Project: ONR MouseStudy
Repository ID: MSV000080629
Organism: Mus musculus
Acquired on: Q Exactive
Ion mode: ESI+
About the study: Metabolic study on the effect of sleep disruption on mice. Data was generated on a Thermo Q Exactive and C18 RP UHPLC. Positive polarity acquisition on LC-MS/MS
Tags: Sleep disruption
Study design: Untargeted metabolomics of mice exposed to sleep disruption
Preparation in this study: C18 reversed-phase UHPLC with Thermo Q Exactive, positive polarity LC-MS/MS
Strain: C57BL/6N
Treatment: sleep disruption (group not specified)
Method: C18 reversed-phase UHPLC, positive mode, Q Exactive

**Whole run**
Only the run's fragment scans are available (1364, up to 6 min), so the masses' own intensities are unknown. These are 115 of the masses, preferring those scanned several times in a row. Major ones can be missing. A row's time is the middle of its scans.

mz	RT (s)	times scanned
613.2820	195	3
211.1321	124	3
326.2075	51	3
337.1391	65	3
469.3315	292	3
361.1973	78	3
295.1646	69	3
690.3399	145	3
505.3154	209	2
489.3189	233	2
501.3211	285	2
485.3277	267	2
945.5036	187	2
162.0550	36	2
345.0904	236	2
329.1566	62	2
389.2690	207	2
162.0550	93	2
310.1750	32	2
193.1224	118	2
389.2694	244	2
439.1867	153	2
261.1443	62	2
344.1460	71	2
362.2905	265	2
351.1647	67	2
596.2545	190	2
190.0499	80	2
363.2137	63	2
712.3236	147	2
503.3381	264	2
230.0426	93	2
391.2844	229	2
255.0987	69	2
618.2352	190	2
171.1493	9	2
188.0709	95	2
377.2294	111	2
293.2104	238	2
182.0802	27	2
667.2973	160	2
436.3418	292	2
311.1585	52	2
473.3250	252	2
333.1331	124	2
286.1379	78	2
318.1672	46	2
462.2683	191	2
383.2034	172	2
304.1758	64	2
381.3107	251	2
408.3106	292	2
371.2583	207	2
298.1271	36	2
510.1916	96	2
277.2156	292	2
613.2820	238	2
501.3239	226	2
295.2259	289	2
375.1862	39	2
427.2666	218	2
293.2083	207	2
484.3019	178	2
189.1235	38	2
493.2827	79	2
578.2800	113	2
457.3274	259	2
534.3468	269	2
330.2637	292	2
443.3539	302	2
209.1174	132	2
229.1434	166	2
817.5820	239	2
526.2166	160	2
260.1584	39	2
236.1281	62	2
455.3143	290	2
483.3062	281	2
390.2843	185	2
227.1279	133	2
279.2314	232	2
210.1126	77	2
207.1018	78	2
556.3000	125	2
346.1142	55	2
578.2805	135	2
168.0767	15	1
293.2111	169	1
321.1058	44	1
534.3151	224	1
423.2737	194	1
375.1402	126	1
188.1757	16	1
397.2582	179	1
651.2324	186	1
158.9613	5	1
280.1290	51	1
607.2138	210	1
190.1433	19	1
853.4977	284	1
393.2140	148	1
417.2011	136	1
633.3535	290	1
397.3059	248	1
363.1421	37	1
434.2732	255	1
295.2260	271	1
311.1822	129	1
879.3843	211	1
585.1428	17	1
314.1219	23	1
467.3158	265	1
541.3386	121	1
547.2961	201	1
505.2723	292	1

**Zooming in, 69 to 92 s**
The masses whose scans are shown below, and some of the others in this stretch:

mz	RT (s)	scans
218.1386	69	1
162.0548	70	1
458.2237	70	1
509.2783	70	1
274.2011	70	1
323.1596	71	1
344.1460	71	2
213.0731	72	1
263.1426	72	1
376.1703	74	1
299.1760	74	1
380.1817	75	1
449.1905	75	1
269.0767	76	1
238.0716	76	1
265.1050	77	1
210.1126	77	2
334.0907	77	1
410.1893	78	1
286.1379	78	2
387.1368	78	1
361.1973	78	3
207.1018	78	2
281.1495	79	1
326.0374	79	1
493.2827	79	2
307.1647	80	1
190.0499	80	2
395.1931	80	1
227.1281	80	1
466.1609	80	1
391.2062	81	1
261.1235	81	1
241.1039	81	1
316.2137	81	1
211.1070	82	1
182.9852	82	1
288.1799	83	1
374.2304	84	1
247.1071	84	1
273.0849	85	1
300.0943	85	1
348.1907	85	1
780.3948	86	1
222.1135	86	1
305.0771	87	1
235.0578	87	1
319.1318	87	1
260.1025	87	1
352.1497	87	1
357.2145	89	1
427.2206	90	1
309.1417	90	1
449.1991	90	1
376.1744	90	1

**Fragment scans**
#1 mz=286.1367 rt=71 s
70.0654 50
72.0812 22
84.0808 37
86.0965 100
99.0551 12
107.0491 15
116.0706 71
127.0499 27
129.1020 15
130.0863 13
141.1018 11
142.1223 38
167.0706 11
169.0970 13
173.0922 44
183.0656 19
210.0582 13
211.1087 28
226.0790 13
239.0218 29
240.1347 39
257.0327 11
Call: [M+H]+ of C16H19N3S; best candidate, uncertain: CC(CN1c2ccccc2Sc2cccnc21)N(C)C. Some main peaks are unassigned, so the spectrum may be mixed.

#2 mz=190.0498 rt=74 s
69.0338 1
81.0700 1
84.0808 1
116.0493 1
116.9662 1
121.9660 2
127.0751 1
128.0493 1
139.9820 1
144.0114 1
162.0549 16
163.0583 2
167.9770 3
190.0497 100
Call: [M+H]+ of C10H7NO3; best candidate, uncertain: Kynurenic acid, O=C(O)c1cc(=O)c2ccccc2[nH]1. Estimated probability 0.60. Class: Quinolines and derivatives.
Structure candidates for C10H7NO3 [M+H]+, most likely first: Kynurenic acid, O=C(O)c1cc(=O)c2ccccc2[nH]1: 60%; not listed: 40%
Fragment ions: 69.0338 = C4H5O+; 116.0493 = C8H6N+ (C2H2O3 lost); 128.0493 = C9H6N+ (CH2O3 lost); 162.0549 = C9H8NO2+ (CO lost); 190.0497 = precursor

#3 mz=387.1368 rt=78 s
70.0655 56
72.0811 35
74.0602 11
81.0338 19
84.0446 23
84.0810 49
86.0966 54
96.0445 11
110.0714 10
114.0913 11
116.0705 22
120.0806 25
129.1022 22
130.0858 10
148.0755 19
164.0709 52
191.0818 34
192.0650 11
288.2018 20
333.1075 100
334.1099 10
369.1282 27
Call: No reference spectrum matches. Formula candidates: C20H23N2O4S+ 0.74; C14H24N2NaO9+ 0.12. If right, neutral C20H22N2O4S, [M+H]+. Assuming C20H23N2O4S+: fragment formulas: 369.1282 C20H21N2O3S+, 333.1075 C20H17N2OS+, 192.0650 C10H10NO3+, 191.0818 C10H11N2O2+, 164.0709 C9H10NO2+, 148.0755 C9H10NO+, 130.0858 C6H12NO2+, 129.1022 C6H13N2O+, 120.0806 C8H10N+, 116.0705 C5H10NO2+, 114.0913 C6H12NO+, 96.0445 C5H6NO+, 86.0966 C5H12N+, 84.0810 C5H10N+, 84.0446 C4H6NO+, 81.0338 C5H5O+, 74.0602 C3H8NO+, 72.0811 C4H10N+, 70.0655 C4H8N+.

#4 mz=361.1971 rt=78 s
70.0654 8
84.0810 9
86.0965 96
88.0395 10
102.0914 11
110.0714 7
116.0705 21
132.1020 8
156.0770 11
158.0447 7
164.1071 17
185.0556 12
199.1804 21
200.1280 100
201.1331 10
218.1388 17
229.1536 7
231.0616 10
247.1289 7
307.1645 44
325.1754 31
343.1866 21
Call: C16H29N2O7+; most likely C16H28N2O7 as [M+H]+. No structure assigned. Estimated probability 0.89. Class: Carboxylic acids and derivatives.
Fragment ions: 70.0654 = C4H8N+; 84.0810 = C5H10N+; 86.0965 = C5H12N+; 88.0395 = C3H6NO2+; 102.0914 = C5H12NO+; 116.0705 = C5H10NO2+; 132.1020 = C6H14NO2+; 158.0447 = C6H8NO4+; 164.1071 = C10H14NO+; 185.0556 = C7H9N2O4+; 199.1804 = C11H23N2O+; 200.1280 = C10H18NO3+; 218.1388 = C10H20NO4+; 229.1536 = C11H21N2O3+; 231.0616 = C8H11N2O6+; 247.1289 = C10H19N2O5+; 307.1645 = C16H23N2O4+ (3 H2O lost); 325.1754 = C16H25N2O5+ (2 H2O lost); 343.1866 = C16H27N2O6+ (H2O lost)

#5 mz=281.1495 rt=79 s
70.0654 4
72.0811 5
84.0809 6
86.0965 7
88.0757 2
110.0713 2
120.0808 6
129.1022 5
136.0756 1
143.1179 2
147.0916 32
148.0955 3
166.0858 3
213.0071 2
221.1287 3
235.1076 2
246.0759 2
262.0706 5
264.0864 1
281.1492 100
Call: Tentative composition C14H21N2O4+. Estimated probability 0.82.
Fragment ions: 70.0654 = C4H8N+; 72.0811 = C4H10N+; 84.0809 = C5H10N+; 86.0965 = C5H12N+; 88.0757 = C4H10NO+; 120.0808 = C8H10N+; 129.1022 = C6H13N2O+; 136.0756 = C8H10NO+; 143.1179 = C7H15N2O+; 147.0916 = C9H11N2+; 166.0858 = C9H12NO2+; 221.1287 = C12H17N2O2+ (C2H4O2 lost); 235.1076 = C12H15N2O3+ (C2H6O lost); 281.1492 = precursor

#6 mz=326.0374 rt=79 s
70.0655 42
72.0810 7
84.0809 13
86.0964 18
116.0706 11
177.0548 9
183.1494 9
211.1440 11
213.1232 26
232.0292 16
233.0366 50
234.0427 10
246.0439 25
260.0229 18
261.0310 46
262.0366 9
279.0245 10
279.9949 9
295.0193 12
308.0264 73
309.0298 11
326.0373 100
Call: [M+H]+ of C11H11N5O3S2, probably Urothion, CSc1c(C(O)CO)sc2nc3nc(N)[nH]c(=O)c3nc12. Estimated probability 0.76. Class: Pteridines and derivatives.
Structure candidates for C11H11N5O3S2 [M+H]+, most likely first: Urothion, CSc1c(C(O)CO)sc2nc3nc(N)[nH]c(=O)c3nc12: 76%; not listed: 24%
Fragment ions: 70.0655 = C4H8N+; 232.0292 = C9H6N5OS+ (C2H6O2S lost); 246.0439 = C10H8N5OS+ (CH4O2S lost); 260.0229 = C10H6N5O2S+; 261.0310 = C10H7N5O2S+•; 279.0245 = C10H9N5OS2+•; 279.9949 = C9H6N5O2S2+ (C2H6O lost); 295.0193 = C10H9N5O2S2+•; 308.0264 = C11H10N5O2S2+ (H2O lost); 326.0373 = precursor

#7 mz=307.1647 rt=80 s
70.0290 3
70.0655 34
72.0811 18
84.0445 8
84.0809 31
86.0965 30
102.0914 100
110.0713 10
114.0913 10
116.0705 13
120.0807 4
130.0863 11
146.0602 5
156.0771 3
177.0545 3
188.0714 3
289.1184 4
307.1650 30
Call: Tentative composition C14H24N2NaO4+. Another ion of the same compound would help confirm this. Estimated probability 0.62.
Fragment ions: 70.0655 = C4H8N+; 72.0811 = C4H10N+; 84.0445 = C4H6NO+; 84.0809 = C5H10N+; 86.0965 = C5H12N+; 102.0914 = C5H12NO+; 114.0913 = C6H12NO+; 116.0705 = C5H10NO2+; 130.0863 = C6H12NO2+; 146.0602 = C9H8NO+; 307.1650 = precursor

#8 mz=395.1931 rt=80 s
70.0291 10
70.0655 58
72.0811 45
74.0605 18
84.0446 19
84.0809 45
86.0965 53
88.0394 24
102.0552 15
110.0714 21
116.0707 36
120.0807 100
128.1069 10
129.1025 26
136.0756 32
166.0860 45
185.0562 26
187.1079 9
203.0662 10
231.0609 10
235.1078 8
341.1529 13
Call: [M+H]+ of C18H26N4O6; a weak lead is Asn-Tyr-Val, CC(C)C(NC(=O)C(Cc1ccc(O)cc1)NC(=O)C(N)CC(N)=O)C(=O)O or something close to it. A better scan would help confirm this. Estimated probability 0.53.
Fragment ions: 70.0291 = C3H4NO+; 70.0655 = C4H8N+; 72.0811 = C4H10N+; 74.0605 = C3H8NO+; 84.0446 = C4H6NO+; 84.0809 = C5H10N+; 86.0965 = C5H12N+; 88.0394 = C3H6NO2+; 102.0552 = C4H8NO2+; 110.0714 = C5H8N3+; 116.0707 = C5H10NO2+; 120.0807 = C8H10N+; 128.1069 = C7H14NO+; 129.1025 = C6H13N2O+; 136.0756 = C8H10NO+; 166.0860 = C9H12NO2+; 185.0562 = C7H9N2O4+; 187.1079 = C8H15N2O3+; 203.0662 = C7H11N2O5+; 231.0609 = C8H11N2O6+; 235.1078 = C12H15N2O3+

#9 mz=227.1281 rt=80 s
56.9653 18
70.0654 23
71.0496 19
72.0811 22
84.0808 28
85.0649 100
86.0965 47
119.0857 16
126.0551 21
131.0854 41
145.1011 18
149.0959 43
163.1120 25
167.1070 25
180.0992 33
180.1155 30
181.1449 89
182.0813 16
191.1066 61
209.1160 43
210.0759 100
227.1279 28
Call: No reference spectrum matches. No formula scored well. Neutral losses: 2 H2O to 191.1066, C2H4O2 to 167.1070, CH2O2 + H2O to 163.1120. Fragments with one fitting formula: 163.1120 C11H15O+, 119.0857 C9H11+, 86.0965 C5H12N+, 85.0649 C5H9O+, 84.0808 C5H10N+, 72.0811 C4H10N+, 71.0496 C4H7O+, 70.0654 C4H8N+. Commonly read as 86.0965 (leucine or isoleucine immonium), 84.0808 (lysine or pipecolate immonium), 70.0654 (proline immonium), though other structures fit.

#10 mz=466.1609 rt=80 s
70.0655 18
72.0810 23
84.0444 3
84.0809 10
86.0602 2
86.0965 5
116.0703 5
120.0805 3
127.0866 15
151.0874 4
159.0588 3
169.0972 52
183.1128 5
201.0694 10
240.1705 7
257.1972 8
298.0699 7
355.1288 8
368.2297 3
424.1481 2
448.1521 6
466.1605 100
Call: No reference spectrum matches. Formula candidates: C24H24N3O7+ 0.63. If right, neutral C24H23N3O7, [M+H]+. Assuming C24H24N3O7+: fragment formulas: 448.1521 C24H22N3O6+, 424.1481 C22H22N3O6+, 355.1288 C19H19N2O5+, 298.0699 C16H12NO5+, 201.0694 C16H9+, 183.1128 C9H15N2O2+, 169.0972 C8H13N2O2+, 151.0874 C8H11N2O+, 127.0866 C6H11N2O+, 120.0805 C8H10N+, 116.0703 C5H10NO2+, 86.0965 C5H12N+, 86.0602 C4H8NO+, 84.0809 C5H10N+, 84.0444 C4H6NO+, 72.0810 C4H10N+, 70.0655 C4H8N+. Neutral losses: H2O to 448.1521.

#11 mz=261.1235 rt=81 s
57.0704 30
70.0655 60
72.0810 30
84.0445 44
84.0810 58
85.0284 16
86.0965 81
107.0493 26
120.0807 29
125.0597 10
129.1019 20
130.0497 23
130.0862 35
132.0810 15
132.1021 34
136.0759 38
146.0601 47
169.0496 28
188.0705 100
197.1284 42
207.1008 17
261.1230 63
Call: Ion formula C14H17N2O3+; adduct and structure open. Estimated probability 0.94.
Fragment ions: 57.0704 = C4H9+; 70.0655 = C4H8N+; 72.0810 = C4H10N+; 84.0445 = C4H6NO+; 84.0810 = C5H10N+; 85.0284 = C4H5O2+; 86.0965 = C5H12N+; 107.0493 = C7H7O+; 120.0807 = C8H10N+; 125.0597 = C7H9O2+; 129.1019 = C6H13N2O+; 130.0497 = C5H8NO3+; 130.0862 = C6H12NO2+; 132.0810 = C9H10N+; 136.0759 = C8H10NO+; 146.0601 = C9H8NO+; 188.0705 = C11H10NO2+ (C3H7NO lost); 207.1008 = C12H15O3+ (C2H2N2 lost); 261.1230 = precursor

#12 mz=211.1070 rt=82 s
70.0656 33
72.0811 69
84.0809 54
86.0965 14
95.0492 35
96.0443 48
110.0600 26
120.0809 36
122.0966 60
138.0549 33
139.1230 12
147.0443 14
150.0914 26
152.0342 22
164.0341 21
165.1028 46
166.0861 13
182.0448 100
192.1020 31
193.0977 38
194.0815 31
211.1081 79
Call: Tentative composition C10H15N2O3+. Estimated probability 0.89.
Fragment ions: 70.0656 = C4H8N+; 72.0811 = C4H10N+; 84.0809 = C5H10N+; 86.0965 = C5H12N+; 95.0492 = C6H7O+; 96.0443 = C5H6NO+; 110.0600 = C6H8NO+; 120.0809 = C8H10N+ (C2H5NO3 lost); 122.0966 = C8H12N+ (C2H3NO3 lost); 138.0549 = C7H8NO2+ (C3H7NO lost); 139.1230 = C8H15N2+ (C2O3 lost); 147.0443 = C9H7O2+; 150.0914 = C9H12NO+ (CH3NO2 lost); 152.0342 = C7H6NO3+ (C3H9N lost); 165.1028 = C9H13N2O+ (CH2O2 lost); 166.0861 = C9H12NO2+ (CH3NO lost); 193.0977 = C10H13N2O2+ (H2O lost); 194.0815 = C10H12NO3+ (NH3 lost); 211.1081 = precursor

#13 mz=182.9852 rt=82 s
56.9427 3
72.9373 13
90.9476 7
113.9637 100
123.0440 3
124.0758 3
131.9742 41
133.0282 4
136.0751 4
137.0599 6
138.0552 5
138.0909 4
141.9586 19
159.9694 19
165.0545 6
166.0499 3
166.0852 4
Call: Likely inorganic or metal-containing ion. Estimated probability 0.80.

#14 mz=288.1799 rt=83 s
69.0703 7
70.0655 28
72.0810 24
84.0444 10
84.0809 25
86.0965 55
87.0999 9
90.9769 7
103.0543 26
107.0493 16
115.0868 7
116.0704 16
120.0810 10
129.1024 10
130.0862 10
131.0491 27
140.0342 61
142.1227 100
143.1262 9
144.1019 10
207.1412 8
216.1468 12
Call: C14H26NO5+; most likely C14H25NO5 as [M+H]+. No structure assigned. Estimated probability 0.83. Class: Carboxylic acids and derivatives. A better scan would help confirm this.
Fragment ions: 69.0703 = C5H9+; 70.0655 = C4H8N+; 72.0810 = C4H10N+; 84.0444 = C4H6NO+; 84.0809 = C5H10N+; 86.0965 = C5H12N+; 103.0543 = C8H7+; 107.0493 = C7H7O+; 116.0704 = C5H10NO2+; 120.0810 = C8H10N+; 130.0862 = C6H12NO2+; 131.0491 = C9H7O+; 140.0342 = C6H6NO3+; 142.1227 = C8H16NO+; 144.1019 = C7H14NO2+

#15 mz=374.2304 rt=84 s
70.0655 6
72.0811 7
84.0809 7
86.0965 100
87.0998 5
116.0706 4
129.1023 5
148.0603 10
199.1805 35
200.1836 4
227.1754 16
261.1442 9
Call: [M+H]+ of C17H31N3O6; a weak lead is Ile-Ile-Glu, CCC(C)C(N)C(=O)NC(C(=O)NC(CCC(=O)O)C(=O)O)C(C)CC or something close to it. Estimated probability 0.51.
Structure candidates for C17H31N3O6 [M+H]+, most likely first: Ile-Ile-Glu, CCC(C)C(N)C(=O)NC(C(=O)NC(CCC(=O)O)C(=O)O)C(C)CC: 17%; Leu-Leu-Glu, CC(C)CC(N)C(=O)NC(CC(C)C)C(=O)NC(CCC(=O)O)C(=O)O: 10%; Ile-Leu-Glu, CCC(C)C(N)C(=O)NC(CC(C)C)C(=O)NC(CCC(=O)O)C(=O)O: 7%; Leu-Ile-Glu, CCC(C)C(NC(=O)C(N)CC(C)C)C(=O)NC(CCC(=O)O)C(=O)O: 5%; not listed: 61%
Fragment ions: 70.0655 = C4H8N+; 72.0811 = C4H10N+; 84.0809 = C5H10N+; 86.0965 = C5H12N+; 116.0706 = C5H10NO2+; 129.1023 = C6H13N2O+; 148.0603 = C5H10NO4+; 199.1805 = C11H23N2O+; 227.1754 = C12H23N2O2+; 261.1442 = C11H21N2O5+

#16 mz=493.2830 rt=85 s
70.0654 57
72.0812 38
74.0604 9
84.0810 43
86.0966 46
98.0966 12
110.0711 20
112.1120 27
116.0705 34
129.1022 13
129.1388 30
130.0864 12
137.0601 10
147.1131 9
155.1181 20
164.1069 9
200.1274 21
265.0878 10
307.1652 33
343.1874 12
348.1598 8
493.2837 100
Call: [M+H]+ of C28H36N4O4; a weak lead is O=C1C2c3cc(ccc3OC2c2ccc(O)cc2)C2CC(O)=NCCCN1CCCCNCCCN2 or something close to it. A better scan would help confirm this. Estimated probability 0.50.
Structure candidates for C28H36N4O4 [M+H]+, most likely first: O=C1C2c3cc(ccc3OC2c2ccc(O)cc2)C2CC(O)=NCCCN1CCCCNCCCN2: 30%; O=C1CC2NCCCNCCCCN(CCCN1)C(=O)C=Cc1ccc(O)c(c1)Oc1ccc2cc1: 7%; O=C1CC2NCCCNCCCCN(CCCN1)C(=O)C1c3c(cccc32)OC1c1ccc(O)cc1: 4%; not listed: 59%
Fragment ions: 70.0654 = C4H8N+; 72.0812 = C4H10N+; 74.0604 = C3H8NO+; 84.0810 = C5H10N+; 86.0966 = C5H12N+; 98.0966 = C6H12N+; 110.0711 = C5H8N3+; 112.1120 = C7H14N+; 116.0705 = C5H10NO2+; 129.1022 = C6H13N2O+; 129.1388 = C7H17N2+; 130.0864 = C6H12NO2+; 137.0601 = C8H9O2+; 147.1131 = C6H15N2O2+; 155.1181 = C8H15N2O+; 164.1069 = C10H14NO+; 200.1274 = C10H18NO3+; 265.0878 = C20H11N+•; 307.1652 = C16H23N2O4+; 343.1874 = C19H25N3O3+•; 348.1598 = C22H22NO3+; 493.2837 = precursor

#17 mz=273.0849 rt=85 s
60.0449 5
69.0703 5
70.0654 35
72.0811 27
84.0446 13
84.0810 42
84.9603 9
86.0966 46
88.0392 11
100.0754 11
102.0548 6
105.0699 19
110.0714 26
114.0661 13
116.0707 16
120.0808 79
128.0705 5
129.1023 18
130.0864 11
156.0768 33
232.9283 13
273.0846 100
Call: Tentative composition C12H14N2NaO4+. Another ion of the same compound would help confirm this. Estimated probability 0.63.
Fragment ions: 60.0449 = C2H6NO+; 69.0703 = C5H9+; 70.0654 = C4H8N+; 72.0811 = C4H10N+; 84.0446 = C4H6NO+; 84.0810 = C5H10N+; 88.0392 = C3H6NO2+; 100.0754 = C5H10NO+; 102.0548 = C4H8NO2+; 105.0699 = C8H9+; 116.0707 = C5H10NO2+; 120.0808 = C8H10N+; 128.0705 = C6H10NO2+; 130.0864 = C6H12NO2+; 273.0846 = precursor

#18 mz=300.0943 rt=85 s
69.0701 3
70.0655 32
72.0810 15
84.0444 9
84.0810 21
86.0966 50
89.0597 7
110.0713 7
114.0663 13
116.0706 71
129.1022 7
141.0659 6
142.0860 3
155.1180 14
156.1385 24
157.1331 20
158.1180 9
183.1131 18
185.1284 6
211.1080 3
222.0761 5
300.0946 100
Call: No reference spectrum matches. No formula scored well. Fragments with one fitting formula: 141.0659 C6H9N2O2+, 116.0706 C5H10NO2+, 89.0597 C4H9O2+, 86.0966 C5H12N+, 84.0810 C5H10N+, 84.0444 C4H6NO+, 72.0810 C4H10N+, 70.0655 C4H8N+. Commonly read as 86.0966 (leucine or isoleucine immonium), 84.0810 (lysine or pipecolate immonium), 70.0655 (proline immonium), though other structures fit.

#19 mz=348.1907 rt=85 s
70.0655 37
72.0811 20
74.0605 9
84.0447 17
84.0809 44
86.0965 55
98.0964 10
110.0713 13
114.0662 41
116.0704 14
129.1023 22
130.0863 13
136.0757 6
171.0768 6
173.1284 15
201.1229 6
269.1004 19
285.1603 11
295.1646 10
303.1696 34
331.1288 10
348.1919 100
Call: Tentative composition C18H26N3O4+. Another ion of the same compound would help confirm this. Estimated probability 0.73.
Fragment ions: 70.0655 = C4H8N+; 72.0811 = C4H10N+; 74.0605 = C3H8NO+; 84.0447 = C4H6NO+; 84.0809 = C5H10N+; 86.0965 = C5H12N+; 98.0964 = C6H12N+; 110.0713 = C5H8N3+; 114.0662 = C4H8N3O+; 116.0704 = C5H10NO2+; 129.1023 = C6H13N2O+; 130.0863 = C6H12NO2+; 136.0757 = C8H10NO+; 171.0768 = C7H11N2O3+; 173.1284 = C8H17N2O2+; 201.1229 = C9H17N2O3+; 285.1603 = C17H21N2O2+ (CH5NO2 lost); 295.1646 = C15H23N2O4+ (C3H3N lost); 303.1696 = C17H23N2O3+ (CH3NO lost); 348.1919 = precursor

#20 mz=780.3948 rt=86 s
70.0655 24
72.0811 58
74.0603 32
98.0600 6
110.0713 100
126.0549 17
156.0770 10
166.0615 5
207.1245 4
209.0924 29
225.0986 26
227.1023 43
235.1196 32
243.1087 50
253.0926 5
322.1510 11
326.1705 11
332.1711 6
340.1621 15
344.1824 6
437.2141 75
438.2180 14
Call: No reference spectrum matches. No formula scored well. Fragments with one fitting formula: 74.0603 C3H8NO+, 72.0811 C4H10N+, 70.0655 C4H8N+. Commonly read as 70.0655 (proline immonium), though other structures fit.

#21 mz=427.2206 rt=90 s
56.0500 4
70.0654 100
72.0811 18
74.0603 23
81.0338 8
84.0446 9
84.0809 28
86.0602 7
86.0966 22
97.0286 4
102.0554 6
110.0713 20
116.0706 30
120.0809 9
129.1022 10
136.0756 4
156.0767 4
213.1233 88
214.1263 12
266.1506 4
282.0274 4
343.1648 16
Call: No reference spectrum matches. No formula scored well. Fragments with one fitting formula: 120.0809 C8H10N+, 116.0706 C5H10NO2+, 102.0554 C4H8NO2+, 86.0966 C5H12N+, 86.0602 C4H8NO+, 84.0809 C5H10N+, 84.0446 C4H6NO+, 81.0338 C5H5O+, 74.0603 C3H8NO+, 72.0811 C4H10N+, 70.0654 C4H8N+. Commonly read as 86.0966 (leucine or isoleucine immonium), 84.0809 (lysine or pipecolate immonium), 70.0654 (proline immonium), though other structures fit.

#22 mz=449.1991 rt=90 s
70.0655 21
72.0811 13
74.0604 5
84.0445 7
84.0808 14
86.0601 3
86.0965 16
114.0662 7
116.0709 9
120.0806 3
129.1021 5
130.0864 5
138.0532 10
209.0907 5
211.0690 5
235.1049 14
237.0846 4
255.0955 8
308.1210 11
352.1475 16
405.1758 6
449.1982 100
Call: C19H30N4NaO7+; most likely C19H30N4O7 as [M+Na]+. No structure assigned. Estimated probability 0.95.
Fragment ions: 70.0655 = C4H8N+; 72.0811 = C4H10N+; 74.0604 = C3H8NO+; 84.0445 = C4H6NO+; 84.0808 = C5H10N+; 86.0601 = C4H8NO+; 86.0965 = C5H12N+; 114.0662 = C4H8N3O+; 116.0709 = C5H10NO2+; 120.0806 = C8H10N+; 129.1021 = C6H13N2O+; 130.0864 = C6H12NO2+; 138.0532 = C5H9NNaO2+; 209.0907 = C8H14N2NaO3+; 211.0690 = C7H12N2NaO4+; 237.0846 = C9H14N2NaO4+; 255.0955 = C9H16N2NaO5+; 308.1210 = C12H19N3NaO5+; 352.1475 = C14H23N3NaO6+ (C5H7NO lost); 449.1982 = precursor

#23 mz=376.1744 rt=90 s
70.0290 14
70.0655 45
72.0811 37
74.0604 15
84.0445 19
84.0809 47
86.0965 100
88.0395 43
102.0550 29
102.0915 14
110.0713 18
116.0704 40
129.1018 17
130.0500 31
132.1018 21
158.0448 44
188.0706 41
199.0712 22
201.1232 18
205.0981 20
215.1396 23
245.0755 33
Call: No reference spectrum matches. No formula scored well. Fragments with one fitting formula: 130.0500 C5H8NO3+, 116.0704 C5H10NO2+, 102.0915 C5H12NO+, 102.0550 C4H8NO2+, 88.0395 C3H6NO2+, 86.0965 C5H12N+, 84.0809 C5H10N+, 84.0445 C4H6NO+, 74.0604 C3H8NO+, 72.0811 C4H10N+, 70.0655 C4H8N+, 70.0290 C3H4NO+. Commonly read as 86.0965 (leucine or isoleucine immonium), 84.0809 (lysine or pipecolate immonium), 84.0445 (glutamate or glutamine fragment), though other structures fit.

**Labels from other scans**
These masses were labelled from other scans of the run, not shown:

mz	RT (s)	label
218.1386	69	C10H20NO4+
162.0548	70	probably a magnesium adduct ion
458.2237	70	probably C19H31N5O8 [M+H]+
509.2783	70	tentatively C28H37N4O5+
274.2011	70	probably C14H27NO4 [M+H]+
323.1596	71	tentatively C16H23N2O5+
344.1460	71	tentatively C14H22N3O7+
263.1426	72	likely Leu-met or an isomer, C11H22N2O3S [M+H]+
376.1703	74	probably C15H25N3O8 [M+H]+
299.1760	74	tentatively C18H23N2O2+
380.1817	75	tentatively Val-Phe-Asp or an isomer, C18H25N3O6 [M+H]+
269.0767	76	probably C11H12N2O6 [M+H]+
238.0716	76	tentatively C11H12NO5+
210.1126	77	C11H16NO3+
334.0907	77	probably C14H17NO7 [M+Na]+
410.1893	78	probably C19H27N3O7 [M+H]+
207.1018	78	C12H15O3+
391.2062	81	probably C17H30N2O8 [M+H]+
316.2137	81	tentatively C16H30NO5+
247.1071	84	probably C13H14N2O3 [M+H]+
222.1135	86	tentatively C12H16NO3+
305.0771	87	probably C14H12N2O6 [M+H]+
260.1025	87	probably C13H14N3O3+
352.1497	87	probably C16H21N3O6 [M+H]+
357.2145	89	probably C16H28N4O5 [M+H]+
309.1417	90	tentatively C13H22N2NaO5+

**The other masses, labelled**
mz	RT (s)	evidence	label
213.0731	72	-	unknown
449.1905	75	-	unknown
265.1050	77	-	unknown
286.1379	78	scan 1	tentatively CC(CN1c2ccccc2Sc2cccnc21)N(C)C, C16H19N3S [M+H]+ (the spectrum may be mixed)
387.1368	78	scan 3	unknown
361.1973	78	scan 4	probably C16H28N2O7 [M+H]+
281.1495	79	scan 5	tentatively C14H21N2O4+
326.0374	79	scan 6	likely Urothion, C11H11N5O3S2 [M+H]+
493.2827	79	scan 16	tentatively O=C1C2c3cc(ccc3OC2c2ccc(O)cc2)C2CC(O)=NCCCN1CCCCNCCCN2 or an isomer, C28H36N4O4 [M+H]+
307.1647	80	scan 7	tentatively C14H24N2NaO4+
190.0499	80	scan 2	tentatively Kynurenic acid, C10H7NO3 [M+H]+
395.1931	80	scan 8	tentatively Asn-Tyr-Val or an isomer, C18H26N4O6 [M+H]+
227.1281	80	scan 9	unknown
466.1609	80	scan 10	unknown
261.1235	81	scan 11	C14H17N2O3+
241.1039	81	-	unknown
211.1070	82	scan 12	tentatively C10H15N2O3+
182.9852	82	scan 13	probably an inorganic or metal-containing ion
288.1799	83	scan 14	probably C14H25NO5 [M+H]+
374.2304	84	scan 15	tentatively Ile-Ile-Glu or an isomer, C17H31N3O6 [M+H]+
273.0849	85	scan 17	tentatively C12H14N2NaO4+
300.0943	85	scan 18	unknown
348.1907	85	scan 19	tentatively C18H26N3O4+
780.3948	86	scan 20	unknown
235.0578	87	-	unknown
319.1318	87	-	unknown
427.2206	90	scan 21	unknown
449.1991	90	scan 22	probably C19H30N4O7 [M+Na]+
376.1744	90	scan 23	unknown